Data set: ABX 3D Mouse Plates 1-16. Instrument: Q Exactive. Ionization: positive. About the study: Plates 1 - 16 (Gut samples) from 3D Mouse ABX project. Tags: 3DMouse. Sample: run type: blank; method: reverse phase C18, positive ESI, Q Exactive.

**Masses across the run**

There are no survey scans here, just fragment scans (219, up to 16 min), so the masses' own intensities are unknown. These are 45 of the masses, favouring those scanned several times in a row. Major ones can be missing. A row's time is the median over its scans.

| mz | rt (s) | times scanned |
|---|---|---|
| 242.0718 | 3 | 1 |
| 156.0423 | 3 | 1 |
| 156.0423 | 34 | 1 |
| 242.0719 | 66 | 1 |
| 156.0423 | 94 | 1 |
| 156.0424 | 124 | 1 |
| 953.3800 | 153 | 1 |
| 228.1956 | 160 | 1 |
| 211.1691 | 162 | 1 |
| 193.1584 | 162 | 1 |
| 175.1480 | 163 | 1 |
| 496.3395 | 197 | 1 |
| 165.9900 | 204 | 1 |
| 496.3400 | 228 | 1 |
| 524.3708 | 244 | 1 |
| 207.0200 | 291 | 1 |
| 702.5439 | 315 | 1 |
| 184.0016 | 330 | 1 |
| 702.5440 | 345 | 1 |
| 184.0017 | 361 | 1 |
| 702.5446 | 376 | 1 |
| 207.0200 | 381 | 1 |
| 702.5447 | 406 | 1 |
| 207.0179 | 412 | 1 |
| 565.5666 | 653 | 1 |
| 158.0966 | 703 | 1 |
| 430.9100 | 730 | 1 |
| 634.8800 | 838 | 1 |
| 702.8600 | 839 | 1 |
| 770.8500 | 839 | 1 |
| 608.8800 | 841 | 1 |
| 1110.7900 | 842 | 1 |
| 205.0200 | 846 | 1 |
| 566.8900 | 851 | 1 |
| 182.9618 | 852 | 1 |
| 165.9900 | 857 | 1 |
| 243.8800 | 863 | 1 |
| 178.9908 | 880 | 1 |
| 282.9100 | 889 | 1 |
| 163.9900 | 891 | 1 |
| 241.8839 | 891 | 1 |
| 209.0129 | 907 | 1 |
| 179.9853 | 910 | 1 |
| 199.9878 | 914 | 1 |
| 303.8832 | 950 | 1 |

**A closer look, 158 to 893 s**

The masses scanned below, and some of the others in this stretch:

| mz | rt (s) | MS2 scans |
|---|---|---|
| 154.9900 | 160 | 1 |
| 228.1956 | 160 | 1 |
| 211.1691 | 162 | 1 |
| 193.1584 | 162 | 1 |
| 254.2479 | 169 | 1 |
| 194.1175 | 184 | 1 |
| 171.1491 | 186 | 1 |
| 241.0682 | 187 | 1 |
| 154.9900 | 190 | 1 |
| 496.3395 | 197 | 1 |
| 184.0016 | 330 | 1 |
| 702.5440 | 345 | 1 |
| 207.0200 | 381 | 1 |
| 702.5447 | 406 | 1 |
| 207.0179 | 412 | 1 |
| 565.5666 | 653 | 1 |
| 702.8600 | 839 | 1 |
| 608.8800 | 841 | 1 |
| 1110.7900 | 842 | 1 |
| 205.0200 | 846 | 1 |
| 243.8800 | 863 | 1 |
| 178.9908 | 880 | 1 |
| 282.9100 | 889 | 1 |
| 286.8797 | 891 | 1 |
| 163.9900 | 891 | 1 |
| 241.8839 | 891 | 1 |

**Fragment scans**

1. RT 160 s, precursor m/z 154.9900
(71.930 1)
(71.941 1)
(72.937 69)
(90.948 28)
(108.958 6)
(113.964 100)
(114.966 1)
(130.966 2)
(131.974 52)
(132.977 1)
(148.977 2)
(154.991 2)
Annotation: Likely inorganic or metal-containing ion. Estimated probability 0.80.

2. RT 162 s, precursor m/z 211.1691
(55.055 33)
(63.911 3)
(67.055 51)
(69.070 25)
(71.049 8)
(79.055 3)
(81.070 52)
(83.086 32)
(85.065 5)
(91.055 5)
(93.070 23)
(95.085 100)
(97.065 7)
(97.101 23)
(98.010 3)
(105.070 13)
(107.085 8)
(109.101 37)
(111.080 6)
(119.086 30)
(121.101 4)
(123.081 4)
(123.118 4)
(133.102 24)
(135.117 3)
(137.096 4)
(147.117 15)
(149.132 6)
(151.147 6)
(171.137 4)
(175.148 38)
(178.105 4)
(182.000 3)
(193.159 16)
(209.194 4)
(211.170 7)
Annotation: Probably FA 13:1;O, C13H24O3, as [M+H-H2O]+. Estimated probability 0.74.
Peak assignments: 55.055: C4H7+ | 67.055: C5H7+ | 69.070: C5H9+ | 71.049: C4H7O+ | 81.070: C6H9+ | 83.086: C6H11+ | 85.065: C5H9O+ | 91.055: C7H7+ | 93.070: C7H9+ | 95.085: C7H11+ | 97.065: C6H9O+ | 97.101: C7H13+ | 105.070: C8H9+ | 107.085: C8H11+ | 109.101: C8H13+ | 111.080: C7H11O+ | 123.118: C9H15+ loss of C4H8O2 | 133.102: C10H13+ | 147.117: C11H15+ | 149.132: C11H17+ loss of C2H6O2 | 151.147: C11H19+ loss of C2H4O2 | 175.148: C13H19+ loss of 2 H2O | 193.159: C13H21O+ loss of H2O | 211.170: C13H23O2+ (precursor)

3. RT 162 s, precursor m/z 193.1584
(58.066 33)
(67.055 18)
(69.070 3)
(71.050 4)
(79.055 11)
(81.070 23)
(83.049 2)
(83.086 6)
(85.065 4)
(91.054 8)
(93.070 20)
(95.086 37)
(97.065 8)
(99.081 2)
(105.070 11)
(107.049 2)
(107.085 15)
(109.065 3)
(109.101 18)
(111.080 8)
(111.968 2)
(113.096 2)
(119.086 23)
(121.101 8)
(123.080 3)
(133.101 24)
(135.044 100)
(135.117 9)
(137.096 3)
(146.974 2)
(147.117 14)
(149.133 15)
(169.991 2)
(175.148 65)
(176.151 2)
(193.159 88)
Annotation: Elutes with scan 2, and together they fit one molecule, C13H24O3, as [M+H-H2O]+ there and [M+H-2H2O]+ here. So this ion is probably C13H21O+.
Peak assignments: 67.055: C5H7+ | 79.055: C6H7+ | 81.070: C6H9+ | 83.086: C6H11+ | 91.054: C7H7+ | 93.070: C7H9+ | 95.086: C7H11+ loss of C6H10O | 97.065: C6H9O+ loss of C7H12 | 105.070: C8H9+ loss of C5H12O | 107.085: C8H11+ loss of C5H10O | 109.101: C8H13+ loss of C5H8O | 111.080: C7H11O+ loss of C6H10 | 119.086: C9H11+ loss of C4H10O | 121.101: C9H13+ loss of C4H8O | 133.101: C10H13+ loss of C3H8O | 135.117: C10H15+ loss of C3H6O | 147.117: C11H15+ loss of C2H6O | 149.133: C11H17+ loss of C2H4O | 175.148: C13H19+ loss of H2O | 193.159: C13H21O+ (precursor)

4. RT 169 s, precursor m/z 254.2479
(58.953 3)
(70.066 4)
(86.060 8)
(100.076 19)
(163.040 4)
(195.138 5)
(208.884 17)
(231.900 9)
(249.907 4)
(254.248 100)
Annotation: Tentative composition C16H32NO+.

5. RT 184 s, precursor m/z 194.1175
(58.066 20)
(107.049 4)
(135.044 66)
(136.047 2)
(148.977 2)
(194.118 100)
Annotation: [M]+ of C11H16NO2; a weak lead is (4-carboxyphenyl)methyl-trimethylazanium, C[N+](C)(C)Cc1ccc(C(=O)O)cc1 or something close to it. Estimated probability 0.52.
Peak assignments: 58.066: C3H8N+ | 107.049: C7H7O+ loss of C4H9NO | 135.044: C8H7O2+ loss of C3H9N | 194.118: C11H16NO2+ (precursor)
Possible structures for C11H16NO2 [M]+ (probability): 0.47 (4-carboxyphenyl)methyl-trimethylazanium, C[N+](C)(C)Cc1ccc(C(=O)O)cc1 | 0.06 (3-carboxyphenyl)methyl-trimethylazanium, C[N+](C)(C)Cc1cccc(C(=O)O)c1 | 0.47 not listed

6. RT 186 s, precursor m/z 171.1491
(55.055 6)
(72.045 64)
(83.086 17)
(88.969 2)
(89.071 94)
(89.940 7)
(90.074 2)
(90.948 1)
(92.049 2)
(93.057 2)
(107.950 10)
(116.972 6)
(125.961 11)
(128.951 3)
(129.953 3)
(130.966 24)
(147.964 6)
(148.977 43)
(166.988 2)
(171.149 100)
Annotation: [M+H]+ of C9H18N2O; a weak lead is 3-Cyclohexyl-1,1-dimethylurea, CN(C)C(=O)NC1CCCCC1 or something close to it. Estimated probability 0.64.
Peak assignments: 55.055: C4H7+ | 72.045: C3H6NO+ loss of C6H13N | 83.086: C6H11+ loss of C3H8N2O | 89.071: C3H9N2O+ loss of C6H10 | 171.149: C9H19N2O+ (precursor)
Possible structures for C9H18N2O [M+H]+ (probability): 0.29 3-Cyclohexyl-1,1-dimethylurea, CN(C)C(=O)NC1CCCCC1 | 0.71 not listed

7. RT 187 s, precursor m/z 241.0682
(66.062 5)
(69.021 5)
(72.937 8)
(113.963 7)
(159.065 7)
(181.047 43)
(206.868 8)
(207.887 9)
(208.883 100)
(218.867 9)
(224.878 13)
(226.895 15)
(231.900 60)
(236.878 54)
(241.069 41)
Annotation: The ion is C9H14NaO6+. Some main peaks are unassigned, so the spectrum may be mixed.

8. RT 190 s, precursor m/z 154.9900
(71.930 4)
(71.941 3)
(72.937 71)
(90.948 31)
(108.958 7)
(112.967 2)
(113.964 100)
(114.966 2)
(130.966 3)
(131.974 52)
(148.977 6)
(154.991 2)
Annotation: Likely inorganic or metal-containing ion. Estimated probability 0.80.

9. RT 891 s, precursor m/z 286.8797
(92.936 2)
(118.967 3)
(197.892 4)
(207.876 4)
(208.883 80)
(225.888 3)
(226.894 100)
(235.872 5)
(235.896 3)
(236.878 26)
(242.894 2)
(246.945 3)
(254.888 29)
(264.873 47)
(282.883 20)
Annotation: Likely inorganic or metal-containing ion. Estimated probability 0.65.

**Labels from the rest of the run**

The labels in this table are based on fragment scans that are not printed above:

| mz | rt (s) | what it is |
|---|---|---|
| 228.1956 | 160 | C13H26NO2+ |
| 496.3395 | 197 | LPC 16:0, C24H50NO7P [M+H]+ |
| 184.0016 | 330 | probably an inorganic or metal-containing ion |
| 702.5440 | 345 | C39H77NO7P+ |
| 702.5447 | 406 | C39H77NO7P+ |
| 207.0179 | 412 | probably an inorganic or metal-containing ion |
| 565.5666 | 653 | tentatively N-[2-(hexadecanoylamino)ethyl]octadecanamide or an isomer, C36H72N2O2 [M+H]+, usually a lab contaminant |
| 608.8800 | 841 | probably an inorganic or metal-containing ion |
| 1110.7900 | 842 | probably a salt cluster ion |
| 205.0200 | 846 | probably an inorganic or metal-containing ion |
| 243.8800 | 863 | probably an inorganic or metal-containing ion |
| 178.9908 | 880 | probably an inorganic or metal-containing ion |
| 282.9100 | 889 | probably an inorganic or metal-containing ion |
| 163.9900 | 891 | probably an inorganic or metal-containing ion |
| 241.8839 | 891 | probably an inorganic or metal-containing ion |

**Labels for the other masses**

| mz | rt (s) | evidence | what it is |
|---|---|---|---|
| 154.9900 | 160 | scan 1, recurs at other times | probably an inorganic or metal-containing ion (perhaps background, or a peak's tail) |
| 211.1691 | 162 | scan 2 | likely FA 13:1;O, C13H24O3 [M+H-H2O]+ |
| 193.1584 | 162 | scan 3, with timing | probably [M+H-2H2O]+ of the molecule that gives 211.1691 (likely FA 13:1;O) |
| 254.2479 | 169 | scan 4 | tentatively C16H32NO+ |
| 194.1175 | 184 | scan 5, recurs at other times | tentatively (4-carboxyphenyl)methyl-trimethylazanium or an isomer, C11H16NO2 [M]+, usually a lab contaminant (perhaps background, or a peak's tail) |
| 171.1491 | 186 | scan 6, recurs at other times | tentatively 3-Cyclohexyl-1,1-dimethylurea or an isomer, C9H18N2O [M+H]+ (perhaps background, or a peak's tail) |
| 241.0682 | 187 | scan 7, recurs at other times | probably C9H14NaO6+ (the spectrum may be mixed) (perhaps background, or a peak's tail) |
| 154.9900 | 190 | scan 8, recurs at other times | probably an inorganic or metal-containing ion (perhaps background, or a peak's tail) |
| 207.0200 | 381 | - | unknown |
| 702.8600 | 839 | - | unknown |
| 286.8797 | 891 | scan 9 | probably an inorganic or metal-containing ion |

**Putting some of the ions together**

- At 162 s, 2 masses probably come from one molecule, likely FA 13:1;O (C13H24O3): 211.1691 [M+H-H2O]+ and 193.1584 [M+H-2H2O]+.